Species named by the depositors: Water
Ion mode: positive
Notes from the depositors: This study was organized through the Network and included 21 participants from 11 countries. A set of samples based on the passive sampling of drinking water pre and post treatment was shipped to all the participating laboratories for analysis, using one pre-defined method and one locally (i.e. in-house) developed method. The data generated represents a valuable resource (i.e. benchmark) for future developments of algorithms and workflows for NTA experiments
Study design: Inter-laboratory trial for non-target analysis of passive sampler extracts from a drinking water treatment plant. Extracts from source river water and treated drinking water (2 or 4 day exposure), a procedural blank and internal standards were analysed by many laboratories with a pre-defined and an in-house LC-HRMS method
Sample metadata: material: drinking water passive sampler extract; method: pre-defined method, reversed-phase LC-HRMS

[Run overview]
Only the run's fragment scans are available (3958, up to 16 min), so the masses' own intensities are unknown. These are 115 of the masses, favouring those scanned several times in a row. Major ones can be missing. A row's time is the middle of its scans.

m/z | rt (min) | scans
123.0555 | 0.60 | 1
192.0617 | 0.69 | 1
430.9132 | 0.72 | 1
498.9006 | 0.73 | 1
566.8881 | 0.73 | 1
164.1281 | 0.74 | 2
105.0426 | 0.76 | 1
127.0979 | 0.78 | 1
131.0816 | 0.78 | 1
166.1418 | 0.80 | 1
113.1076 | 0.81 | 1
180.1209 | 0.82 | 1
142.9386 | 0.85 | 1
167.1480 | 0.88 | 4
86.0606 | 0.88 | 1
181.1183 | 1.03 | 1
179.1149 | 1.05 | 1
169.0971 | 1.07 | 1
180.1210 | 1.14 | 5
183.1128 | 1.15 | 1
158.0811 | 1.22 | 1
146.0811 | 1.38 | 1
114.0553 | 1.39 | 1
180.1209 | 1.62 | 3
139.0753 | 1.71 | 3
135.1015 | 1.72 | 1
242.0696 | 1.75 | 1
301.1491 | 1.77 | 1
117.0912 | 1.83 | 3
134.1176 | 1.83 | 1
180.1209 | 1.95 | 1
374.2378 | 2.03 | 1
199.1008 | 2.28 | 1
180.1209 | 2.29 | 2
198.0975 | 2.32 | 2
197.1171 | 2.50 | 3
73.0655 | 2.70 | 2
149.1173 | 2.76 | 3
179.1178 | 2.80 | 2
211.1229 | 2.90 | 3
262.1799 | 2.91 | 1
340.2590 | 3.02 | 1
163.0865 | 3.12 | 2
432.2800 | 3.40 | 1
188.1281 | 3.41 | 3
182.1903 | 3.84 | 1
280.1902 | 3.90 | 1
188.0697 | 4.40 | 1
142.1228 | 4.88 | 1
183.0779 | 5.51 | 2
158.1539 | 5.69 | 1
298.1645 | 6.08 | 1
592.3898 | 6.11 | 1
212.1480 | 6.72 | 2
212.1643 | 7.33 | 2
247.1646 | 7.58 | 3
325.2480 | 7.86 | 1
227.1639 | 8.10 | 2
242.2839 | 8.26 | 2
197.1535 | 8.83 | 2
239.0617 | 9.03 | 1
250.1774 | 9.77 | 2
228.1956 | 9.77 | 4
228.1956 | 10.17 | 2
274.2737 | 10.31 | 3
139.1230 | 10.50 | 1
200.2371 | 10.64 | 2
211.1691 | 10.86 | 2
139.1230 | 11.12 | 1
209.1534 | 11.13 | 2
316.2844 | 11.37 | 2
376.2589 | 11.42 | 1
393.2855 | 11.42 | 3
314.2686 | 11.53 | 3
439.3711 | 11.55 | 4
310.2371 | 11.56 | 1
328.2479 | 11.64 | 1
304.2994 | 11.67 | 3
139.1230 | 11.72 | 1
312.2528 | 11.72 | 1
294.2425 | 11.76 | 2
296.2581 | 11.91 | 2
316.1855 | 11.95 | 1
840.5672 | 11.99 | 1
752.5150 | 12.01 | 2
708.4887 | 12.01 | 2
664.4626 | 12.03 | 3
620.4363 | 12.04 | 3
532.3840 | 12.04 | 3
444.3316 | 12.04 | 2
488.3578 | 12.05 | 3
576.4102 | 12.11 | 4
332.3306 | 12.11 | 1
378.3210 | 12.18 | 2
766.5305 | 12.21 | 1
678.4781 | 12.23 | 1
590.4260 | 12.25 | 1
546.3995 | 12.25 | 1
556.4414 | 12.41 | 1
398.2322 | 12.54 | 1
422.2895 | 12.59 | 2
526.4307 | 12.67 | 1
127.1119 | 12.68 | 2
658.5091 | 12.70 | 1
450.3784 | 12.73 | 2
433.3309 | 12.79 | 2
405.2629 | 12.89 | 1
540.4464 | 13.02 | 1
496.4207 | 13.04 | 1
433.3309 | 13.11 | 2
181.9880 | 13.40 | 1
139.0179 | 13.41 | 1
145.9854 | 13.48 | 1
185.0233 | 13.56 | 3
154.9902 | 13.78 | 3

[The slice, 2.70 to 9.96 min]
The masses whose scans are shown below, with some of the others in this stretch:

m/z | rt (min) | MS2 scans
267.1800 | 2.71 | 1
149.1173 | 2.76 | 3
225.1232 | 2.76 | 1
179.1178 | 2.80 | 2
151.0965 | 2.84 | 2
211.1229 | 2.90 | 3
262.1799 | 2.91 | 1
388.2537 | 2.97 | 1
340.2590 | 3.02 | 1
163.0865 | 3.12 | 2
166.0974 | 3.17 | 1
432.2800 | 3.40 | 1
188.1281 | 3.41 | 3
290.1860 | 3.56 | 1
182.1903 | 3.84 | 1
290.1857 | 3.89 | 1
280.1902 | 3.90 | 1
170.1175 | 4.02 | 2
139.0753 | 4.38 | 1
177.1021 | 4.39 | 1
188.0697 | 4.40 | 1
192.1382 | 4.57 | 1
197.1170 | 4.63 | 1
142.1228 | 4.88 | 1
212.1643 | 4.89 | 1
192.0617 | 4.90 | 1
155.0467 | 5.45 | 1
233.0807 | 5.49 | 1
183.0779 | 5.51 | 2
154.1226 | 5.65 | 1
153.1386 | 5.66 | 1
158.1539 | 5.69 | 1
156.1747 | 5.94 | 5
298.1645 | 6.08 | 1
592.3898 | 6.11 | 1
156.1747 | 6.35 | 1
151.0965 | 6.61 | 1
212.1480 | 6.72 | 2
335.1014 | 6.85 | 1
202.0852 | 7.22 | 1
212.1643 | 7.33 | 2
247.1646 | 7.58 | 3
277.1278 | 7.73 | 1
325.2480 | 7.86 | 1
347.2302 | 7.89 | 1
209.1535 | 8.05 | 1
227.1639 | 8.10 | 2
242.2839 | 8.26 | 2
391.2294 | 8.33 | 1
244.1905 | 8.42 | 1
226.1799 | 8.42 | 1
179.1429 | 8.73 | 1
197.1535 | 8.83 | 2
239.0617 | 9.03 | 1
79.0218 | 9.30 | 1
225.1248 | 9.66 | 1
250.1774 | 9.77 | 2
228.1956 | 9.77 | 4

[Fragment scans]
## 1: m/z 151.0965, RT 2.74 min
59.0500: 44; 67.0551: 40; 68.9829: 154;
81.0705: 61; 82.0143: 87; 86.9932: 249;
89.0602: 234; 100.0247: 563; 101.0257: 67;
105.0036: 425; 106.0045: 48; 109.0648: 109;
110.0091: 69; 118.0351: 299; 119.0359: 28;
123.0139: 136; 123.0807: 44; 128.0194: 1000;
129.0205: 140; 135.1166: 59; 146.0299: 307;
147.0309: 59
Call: Best ion formula, uncertain: C6H15O4+. Much of the strong signal is not assigned to this ion.

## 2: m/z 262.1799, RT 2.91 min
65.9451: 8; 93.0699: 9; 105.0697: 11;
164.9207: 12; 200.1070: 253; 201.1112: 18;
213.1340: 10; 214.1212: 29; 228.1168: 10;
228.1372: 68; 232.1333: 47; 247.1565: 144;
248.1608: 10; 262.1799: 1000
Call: Ion formula C16H24NO2+; adduct and structure open.
Peak assignments:
  262.1799 C16H24NO2+ precursor
  247.1565 C15H21NO2+•
  232.1333 C14H18NO2+
  200.1070 C13H14NO+
  105.0697 C8H9+

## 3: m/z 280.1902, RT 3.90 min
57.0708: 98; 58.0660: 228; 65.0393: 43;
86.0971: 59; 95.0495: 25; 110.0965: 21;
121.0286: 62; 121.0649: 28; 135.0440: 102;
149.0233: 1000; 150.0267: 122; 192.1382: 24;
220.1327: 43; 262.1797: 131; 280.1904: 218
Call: Ion formula C16H26NO3+; adduct and structure open.
Candidates for C16H25NO3 [M+H]+, with the chance of each:
  Tramadol N-Oxide, COc1cccc(C2(O)CCCCC2C[N+](C)(C)[O-])c1 (0.16)
  something else (0.84)
Peak assignments:
  280.1904 C16H26NO3+ precursor
  262.1797 C16H24NO2+
  220.1327 C13H18NO2+
  149.0233 C8H5O3+
  135.0440 C8H7O2+
  121.0286 C7H5O2+
  86.0971 C5H12N+
  65.0393 C5H5+
  58.0660 C3H8N+
  57.0708 C4H9+

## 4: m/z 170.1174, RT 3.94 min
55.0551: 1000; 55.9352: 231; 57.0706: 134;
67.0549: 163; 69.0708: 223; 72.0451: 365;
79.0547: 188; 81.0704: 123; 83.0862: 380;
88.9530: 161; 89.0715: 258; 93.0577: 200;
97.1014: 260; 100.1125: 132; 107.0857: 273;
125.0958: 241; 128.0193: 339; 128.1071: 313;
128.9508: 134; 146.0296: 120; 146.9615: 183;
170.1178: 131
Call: C9H16NO2+; most likely C9H15NO2 as [M+H]+. No structure assigned.
Peak assignments:
  170.1178 C9H16NO2+ precursor
  128.1071 C7H14NO+
  125.0958 C8H13O+
  107.0857 C8H11+
  100.1125 C6H14N+
  97.1014 C7H13+
  93.0577 C6H7N+•
  83.0862 C6H11+
  81.0704 C6H9+
  79.0547 C6H7+
  72.0451 C3H6NO+
  69.0708 C5H9+
  67.0549 C5H7+
  57.0706 C4H9+
  55.0551 C4H7+

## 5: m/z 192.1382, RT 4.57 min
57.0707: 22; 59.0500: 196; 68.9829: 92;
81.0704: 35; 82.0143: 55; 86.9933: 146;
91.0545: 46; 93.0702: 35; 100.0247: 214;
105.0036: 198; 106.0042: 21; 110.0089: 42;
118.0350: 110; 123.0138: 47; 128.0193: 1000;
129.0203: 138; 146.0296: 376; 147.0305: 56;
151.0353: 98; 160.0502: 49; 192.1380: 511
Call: Best ion formula, uncertain: C12H18NO+. The call may need more than this one scan. Much of the strong signal is not assigned to this ion.

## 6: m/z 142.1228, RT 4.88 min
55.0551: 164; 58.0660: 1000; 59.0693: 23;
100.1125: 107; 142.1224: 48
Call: Ion formula C8H16NO+; adduct and structure open.
Peak assignments:
  142.1224 C8H16NO+ precursor
  100.1125 C6H14N+
  58.0660 C3H8N+
  55.0551 C4H7+

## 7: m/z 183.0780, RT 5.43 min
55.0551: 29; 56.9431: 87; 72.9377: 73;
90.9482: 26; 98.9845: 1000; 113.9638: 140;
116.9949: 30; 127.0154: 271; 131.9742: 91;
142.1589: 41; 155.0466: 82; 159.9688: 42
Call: C6H15O4P, seen as [M+H]+; assigned to Triethyl phosphate, CCOP(=O)(OCC)OCC.
Candidates for C6H15O4P [M+H]+, with the chance of each:
  Triethyl phosphate, CCOP(=O)(OCC)OCC (0.96)
  something else (0.04)
Peak assignments:
  155.0466 C4H12O4P+
  127.0154 C2H8O4P+
  98.9845 H4O4P+

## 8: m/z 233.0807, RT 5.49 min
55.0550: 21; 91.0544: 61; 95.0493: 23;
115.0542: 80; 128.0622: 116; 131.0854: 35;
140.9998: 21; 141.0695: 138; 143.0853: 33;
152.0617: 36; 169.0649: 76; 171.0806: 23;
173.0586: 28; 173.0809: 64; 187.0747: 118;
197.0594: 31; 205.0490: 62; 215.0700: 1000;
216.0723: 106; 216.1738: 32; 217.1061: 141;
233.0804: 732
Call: C13H13O4+; most likely C13H12O4 as [M+H]+. No structure assigned.
Peak assignments:
  233.0804 C13H13O4+ precursor
  215.0700 C13H11O3+
  205.0490 C11H9O4+
  169.0649 C12H9O+
  141.0695 C11H9+
  128.0622 C10H8+•
  115.0542 C9H7+
  91.0544 C7H7+

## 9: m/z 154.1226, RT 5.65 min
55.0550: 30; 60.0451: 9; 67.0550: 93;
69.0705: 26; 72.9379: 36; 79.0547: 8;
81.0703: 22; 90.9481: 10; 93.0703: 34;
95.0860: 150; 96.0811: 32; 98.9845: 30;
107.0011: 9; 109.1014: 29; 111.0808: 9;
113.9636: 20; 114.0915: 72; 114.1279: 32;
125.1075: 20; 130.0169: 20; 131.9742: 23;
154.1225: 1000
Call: Ion formula C9H16NO+; adduct and structure open.
Peak assignments:
  154.1225 C9H16NO+ precursor
  114.0915 C6H12NO+
  111.0808 C7H11O+
  109.1014 C8H13+
  96.0811 C6H10N+
  95.0860 C7H11+
  93.0703 C7H9+
  81.0703 C6H9+
  79.0547 C6H7+
  69.0705 C5H9+
  67.0550 C5H7+
  60.0451 C2H6NO+
  55.0550 C4H7+

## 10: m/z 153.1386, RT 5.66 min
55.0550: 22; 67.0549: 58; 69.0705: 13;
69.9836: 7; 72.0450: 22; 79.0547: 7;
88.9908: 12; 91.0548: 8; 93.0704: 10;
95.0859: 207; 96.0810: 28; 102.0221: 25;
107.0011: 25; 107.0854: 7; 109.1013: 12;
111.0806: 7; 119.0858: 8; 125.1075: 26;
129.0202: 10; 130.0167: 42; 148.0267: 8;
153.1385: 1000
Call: Ion formula C9H17N2+; adduct and structure open.
Peak assignments:
  153.1385 C9H17N2+ precursor
  125.1075 C7H13N2+
  109.1013 C8H13+
  96.0810 C6H10N+
  95.0859 C7H11+
  93.0704 C7H9+
  69.0705 C5H9+
  67.0549 C5H7+
  55.0550 C4H7+

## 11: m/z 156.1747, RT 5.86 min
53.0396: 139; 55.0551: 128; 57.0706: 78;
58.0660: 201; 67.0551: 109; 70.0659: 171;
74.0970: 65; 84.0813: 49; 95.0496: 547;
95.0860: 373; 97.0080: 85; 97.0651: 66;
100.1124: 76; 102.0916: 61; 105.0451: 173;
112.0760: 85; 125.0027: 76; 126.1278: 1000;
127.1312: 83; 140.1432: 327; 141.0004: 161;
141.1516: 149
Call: Ion formula C10H22N+; adduct and structure open.
Peak assignments:
  140.1432 C9H18N+
  126.1278 C8H16N+
  100.1124 C6H14N+
  84.0813 C5H10N+
  74.0970 C4H12N+
  70.0659 C4H8N+
  67.0551 C5H7+
  58.0660 C3H8N+
  57.0706 C4H9+
  55.0551 C4H7+
  53.0396 C4H5+

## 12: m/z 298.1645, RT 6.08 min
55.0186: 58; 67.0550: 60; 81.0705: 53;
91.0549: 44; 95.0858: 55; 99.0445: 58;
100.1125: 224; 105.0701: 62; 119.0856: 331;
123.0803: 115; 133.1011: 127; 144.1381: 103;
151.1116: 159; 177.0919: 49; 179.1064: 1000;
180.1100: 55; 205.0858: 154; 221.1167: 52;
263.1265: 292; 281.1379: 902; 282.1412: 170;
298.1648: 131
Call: Ion formula C15H24NO5+; adduct and structure open.
Peak assignments:
  298.1648 C15H24NO5+ precursor
  205.0858 C12H13O3+
  179.1064 C11H15O2+
  177.0919 C11H13O2+
  151.1116 C10H15O+
  133.1011 C10H13+
  123.0803 C8H11O+
  119.0856 C9H11+
  105.0701 C8H9+
  99.0445 C5H7O2+
  95.0858 C7H11+
  91.0549 C7H7+
  81.0705 C6H9+
  67.0550 C5H7+
  55.0186 C3H3O+

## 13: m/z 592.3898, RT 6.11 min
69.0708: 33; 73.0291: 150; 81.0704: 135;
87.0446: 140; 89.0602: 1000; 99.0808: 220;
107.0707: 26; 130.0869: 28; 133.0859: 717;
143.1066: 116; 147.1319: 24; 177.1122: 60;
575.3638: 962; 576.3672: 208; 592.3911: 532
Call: C26H58NO13+; most likely C26H54O13 as [M+NH4]+. No structure assigned.
Candidates for C26H54O13 [M+NH4]+, with the chance of each:
  CCC(CO)(COCCOCCOCCOCCOCCO)COCCOCCOCCOCCOCCO (in silico) (0.14)
  OCCOCCOCCOCCOCCOCCCCOCCOCCOCCOCCOCCOCCO (0.04)
  something else (0.82)
Peak assignments:
  592.3911 C26H58NO13+ precursor
  575.3638 C26H55O13+
  177.1122 C8H17O4+
  143.1066 C8H15O2+
  133.0859 C6H13O3+
  99.0808 C6H11O+
  89.0602 C4H9O2+
  87.0446 C4H7O2+
  81.0704 C6H9+
  73.0291 C3H5O2+

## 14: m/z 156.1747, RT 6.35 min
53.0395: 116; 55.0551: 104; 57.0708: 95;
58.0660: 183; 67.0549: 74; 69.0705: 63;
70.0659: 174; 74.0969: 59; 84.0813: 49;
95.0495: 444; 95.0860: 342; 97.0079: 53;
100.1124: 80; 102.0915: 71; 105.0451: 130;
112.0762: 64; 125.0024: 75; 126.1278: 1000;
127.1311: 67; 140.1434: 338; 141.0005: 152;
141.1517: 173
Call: Ion formula C10H22N+; adduct and structure open.
Peak assignments:
  140.1434 C9H18N+
  126.1278 C8H16N+
  100.1124 C6H14N+
  84.0813 C5H10N+
  74.0969 C4H12N+
  70.0659 C4H8N+
  69.0705 C5H9+
  67.0549 C5H7+
  58.0660 C3H8N+
  57.0708 C4H9+
  55.0551 C4H7+
  53.0395 C4H5+

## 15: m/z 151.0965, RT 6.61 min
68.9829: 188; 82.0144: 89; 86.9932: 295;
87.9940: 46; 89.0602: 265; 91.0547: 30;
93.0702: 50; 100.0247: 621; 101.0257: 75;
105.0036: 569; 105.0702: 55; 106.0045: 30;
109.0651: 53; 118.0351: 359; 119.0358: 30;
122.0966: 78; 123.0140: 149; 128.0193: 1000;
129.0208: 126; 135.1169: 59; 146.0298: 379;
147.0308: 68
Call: Best ion formula, uncertain: C6H15O4+. Much of the strong signal is not assigned to this ion.

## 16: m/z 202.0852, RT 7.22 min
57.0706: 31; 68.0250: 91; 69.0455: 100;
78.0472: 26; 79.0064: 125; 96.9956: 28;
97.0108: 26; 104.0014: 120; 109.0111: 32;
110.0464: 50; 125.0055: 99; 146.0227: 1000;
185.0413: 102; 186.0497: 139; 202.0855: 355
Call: C7H13ClN5+; most likely C7H12ClN5 as [M+H]+. No structure assigned.
Candidates for C7H12ClN5 [M+H]+, with the chance of each:
  Desethylterbuthylazine, CC(C)(C)Nc1nc(N)nc(Cl)n1 (0.48)
  something else (0.52)
Peak assignments:
  202.0855 C7H13ClN5+ precursor
  69.0455 C3H5N2+

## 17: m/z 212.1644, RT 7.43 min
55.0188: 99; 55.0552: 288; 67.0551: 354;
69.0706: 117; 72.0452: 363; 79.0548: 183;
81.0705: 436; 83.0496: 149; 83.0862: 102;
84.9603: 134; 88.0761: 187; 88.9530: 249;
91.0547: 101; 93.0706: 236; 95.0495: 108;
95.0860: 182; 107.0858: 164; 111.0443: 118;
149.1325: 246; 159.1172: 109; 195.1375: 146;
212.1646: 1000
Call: Ion formula C12H22NO2+; adduct and structure open.
Peak assignments:
  212.1646 C12H22NO2+ precursor
  195.1375 C12H19O2+
  159.1172 C12H15+
  149.1325 C11H17+
  111.0443 C6H7O2+
  107.0858 C8H11+
  95.0860 C7H11+
  95.0495 C6H7O+
  93.0706 C7H9+
  91.0547 C7H7+
  88.0761 C4H10NO+
  83.0862 C6H11+
  83.0496 C5H7O+
  81.0705 C6H9+
  79.0548 C6H7+
  72.0452 C3H6NO+
  69.0706 C5H9+
  67.0551 C5H7+
  55.0552 C4H7+
  55.0188 C3H3O+

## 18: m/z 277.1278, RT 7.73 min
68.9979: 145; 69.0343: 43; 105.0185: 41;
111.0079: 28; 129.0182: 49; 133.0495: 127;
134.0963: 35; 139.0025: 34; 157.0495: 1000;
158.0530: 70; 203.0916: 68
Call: Triethyl citrate, C12H20O7, [M+H]+, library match (level 2). SMILES CCOC(=O)CC(O)(CC(=O)OCC)C(=O)OCC.
Peak assignments:
  203.0916 C9H15O5+
  157.0495 C7H9O4+
  133.0495 C5H9O4+
  129.0182 C5H5O4+
  111.0079 C5H3O3+
  105.0185 C3H5O4+
  68.9979 C3HO2+

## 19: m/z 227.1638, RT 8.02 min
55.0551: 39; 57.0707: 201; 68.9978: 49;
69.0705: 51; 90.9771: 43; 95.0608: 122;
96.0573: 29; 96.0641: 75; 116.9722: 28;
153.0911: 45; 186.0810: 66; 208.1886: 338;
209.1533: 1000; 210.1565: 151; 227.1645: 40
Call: C13H23O3+; most likely C13H22O3 as [M+H]+. No structure assigned.
Peak assignments:
  227.1645 C13H23O3+ precursor
  209.1533 C13H21O2+
  153.0911 C9H13O2+
  69.0705 C5H9+
  68.9978 C3HO2+
  57.0707 C4H9+

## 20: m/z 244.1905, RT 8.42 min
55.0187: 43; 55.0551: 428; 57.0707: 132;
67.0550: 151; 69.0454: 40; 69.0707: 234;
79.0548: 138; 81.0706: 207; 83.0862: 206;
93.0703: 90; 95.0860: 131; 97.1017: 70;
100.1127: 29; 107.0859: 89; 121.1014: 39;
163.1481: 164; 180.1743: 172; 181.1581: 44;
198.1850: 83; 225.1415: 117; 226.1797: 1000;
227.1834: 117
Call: C13H26NO3+; most likely C13H25NO3 as [M+H]+. No structure assigned. Class: Fatty Acyls.
Peak assignments:
  226.1797 C13H24NO2+
  198.1850 C12H24NO+
  181.1581 C12H21O+
  180.1743 C12H22N+
  163.1481 C12H19+
  107.0859 C8H11+
  97.1017 C7H13+
  95.0860 C7H11+
  93.0703 C7H9+
  83.0862 C6H11+
  81.0706 C6H9+
  79.0548 C6H7+
  69.0707 C5H9+
  67.0550 C5H7+
  57.0707 C4H9+
  55.0551 C4H7+
  55.0187 C3H3O+

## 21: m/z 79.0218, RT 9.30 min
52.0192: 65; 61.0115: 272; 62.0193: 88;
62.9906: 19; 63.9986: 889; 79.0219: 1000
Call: Best ion formula, uncertain: C2H7OS+.
Candidates for C2H6OS [M+H]+, with the chance of each:
  Dimethyl sulfoxide, C[S+](C)[O-] (0.20)
  2-Mercaptoethanol, OCCS (0.04)
  something else (0.76)
Peak assignments:
  79.0219 C2H7OS+ precursor
  61.0115 C2H5S+

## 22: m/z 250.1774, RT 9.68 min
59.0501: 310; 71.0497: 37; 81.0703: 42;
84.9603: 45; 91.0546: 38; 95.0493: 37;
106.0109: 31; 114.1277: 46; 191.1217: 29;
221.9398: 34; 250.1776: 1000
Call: Ion formula C13H25NNaO2+; adduct and structure open. Another ion of the same compound would help confirm this.
Peak assignments:
  250.1776 C13H25NNaO2+ precursor
  114.1277 C7H16N+
  95.0493 C6H7O+
  91.0546 C7H7+
  81.0703 C6H9+
  71.0497 C4H7O+
  59.0501 C3H7O+

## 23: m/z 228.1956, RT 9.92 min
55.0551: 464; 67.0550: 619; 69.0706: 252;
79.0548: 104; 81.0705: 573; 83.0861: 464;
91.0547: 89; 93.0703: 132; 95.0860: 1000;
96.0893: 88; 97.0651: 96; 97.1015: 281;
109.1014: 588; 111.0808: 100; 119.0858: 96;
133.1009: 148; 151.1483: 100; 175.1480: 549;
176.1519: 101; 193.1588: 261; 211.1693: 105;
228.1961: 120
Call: Best ion formula, uncertain: C13H26NO2+.
Peak assignments:
  228.1961 C13H26NO2+ precursor
  211.1693 C13H23O2+
  193.1588 C13H21O+
  175.1480 C13H19+
  151.1483 C11H19+
  133.1009 C10H13+
  119.0858 C9H11+
  111.0808 C7H11O+
  109.1014 C8H13+
  97.1015 C7H13+
  97.0651 C6H9O+
  95.0860 C7H11+
  93.0703 C7H9+
  91.0547 C7H7+
  83.0861 C6H11+
  81.0705 C6H9+
  79.0548 C6H7+
  69.0706 C5H9+
  67.0550 C5H7+
  55.0551 C4H7+

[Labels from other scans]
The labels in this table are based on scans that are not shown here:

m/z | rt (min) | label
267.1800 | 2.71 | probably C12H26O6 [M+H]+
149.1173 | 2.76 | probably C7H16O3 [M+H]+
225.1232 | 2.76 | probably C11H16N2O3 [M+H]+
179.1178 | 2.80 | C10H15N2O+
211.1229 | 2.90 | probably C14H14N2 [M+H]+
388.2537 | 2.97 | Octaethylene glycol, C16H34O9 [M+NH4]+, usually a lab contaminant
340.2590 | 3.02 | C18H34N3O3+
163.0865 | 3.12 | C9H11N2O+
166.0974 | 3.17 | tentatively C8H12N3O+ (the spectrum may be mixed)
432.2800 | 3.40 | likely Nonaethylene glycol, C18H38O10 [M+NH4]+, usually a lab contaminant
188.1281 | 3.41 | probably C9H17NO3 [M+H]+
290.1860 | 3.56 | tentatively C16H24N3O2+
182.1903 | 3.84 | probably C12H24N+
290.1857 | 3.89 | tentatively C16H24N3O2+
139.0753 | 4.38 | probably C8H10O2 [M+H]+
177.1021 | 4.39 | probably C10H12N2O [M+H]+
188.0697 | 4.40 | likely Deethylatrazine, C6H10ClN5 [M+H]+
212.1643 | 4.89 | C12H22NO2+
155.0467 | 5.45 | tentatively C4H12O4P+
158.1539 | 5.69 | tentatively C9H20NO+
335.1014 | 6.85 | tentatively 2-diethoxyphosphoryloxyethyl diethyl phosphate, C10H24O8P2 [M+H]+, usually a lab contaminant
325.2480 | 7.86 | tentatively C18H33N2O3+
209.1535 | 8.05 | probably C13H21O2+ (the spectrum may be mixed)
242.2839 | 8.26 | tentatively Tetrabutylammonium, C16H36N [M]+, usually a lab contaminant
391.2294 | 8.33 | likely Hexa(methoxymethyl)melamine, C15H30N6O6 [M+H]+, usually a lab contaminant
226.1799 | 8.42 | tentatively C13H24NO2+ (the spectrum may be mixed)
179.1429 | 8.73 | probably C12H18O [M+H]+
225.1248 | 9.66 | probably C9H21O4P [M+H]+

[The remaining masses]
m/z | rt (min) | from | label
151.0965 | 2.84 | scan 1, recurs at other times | tentatively C6H15O4+ (the spectrum may be mixed) (perhaps background, or a peak's tail)
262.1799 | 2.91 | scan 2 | C16H24NO2+
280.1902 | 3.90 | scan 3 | C16H26NO3+
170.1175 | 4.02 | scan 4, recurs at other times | probably C9H15NO2 [M+H]+ (perhaps background, or a peak's tail)
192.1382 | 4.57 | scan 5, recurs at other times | tentatively C12H18NO+ (the spectrum may be mixed) (perhaps background, or a peak's tail)
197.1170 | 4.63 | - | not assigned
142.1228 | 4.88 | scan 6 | C8H16NO+
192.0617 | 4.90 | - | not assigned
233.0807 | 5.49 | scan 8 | probably C13H12O4 [M+H]+
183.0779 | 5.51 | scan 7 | Triethyl phosphate, C6H15O4P [M+H]+, usually a lab contaminant
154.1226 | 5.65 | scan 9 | C9H16NO+
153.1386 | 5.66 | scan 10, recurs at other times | C9H17N2+ (perhaps background, or a peak's tail)
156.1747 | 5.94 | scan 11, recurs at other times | C10H22N+ (perhaps background, or a peak's tail)
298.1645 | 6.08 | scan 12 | C15H24NO5+
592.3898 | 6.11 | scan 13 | probably C26H54O13 [M+NH4]+
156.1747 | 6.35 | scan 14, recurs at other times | C10H22N+ (perhaps background, or a peak's tail)
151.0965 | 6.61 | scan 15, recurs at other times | tentatively C6H15O4+ (the spectrum may be mixed) (perhaps background, or a peak's tail)
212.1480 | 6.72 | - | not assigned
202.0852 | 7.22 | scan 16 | probably C7H12ClN5 [M+H]+
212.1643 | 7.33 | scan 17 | C12H22NO2+
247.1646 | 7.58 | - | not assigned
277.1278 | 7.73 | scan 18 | putatively Triethyl citrate, C12H20O7 [M+H]+, usually a lab contaminant
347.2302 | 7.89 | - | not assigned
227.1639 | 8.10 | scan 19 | probably C13H22O3 [M+H]+
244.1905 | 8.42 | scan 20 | probably C13H25NO3 [M+H]+
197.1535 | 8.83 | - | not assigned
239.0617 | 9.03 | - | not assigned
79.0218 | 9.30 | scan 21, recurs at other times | tentatively C2H7OS+ (perhaps background, or a peak's tail)
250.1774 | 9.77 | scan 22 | probably C13H25NNaO2+
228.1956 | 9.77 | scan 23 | tentatively C13H26NO2+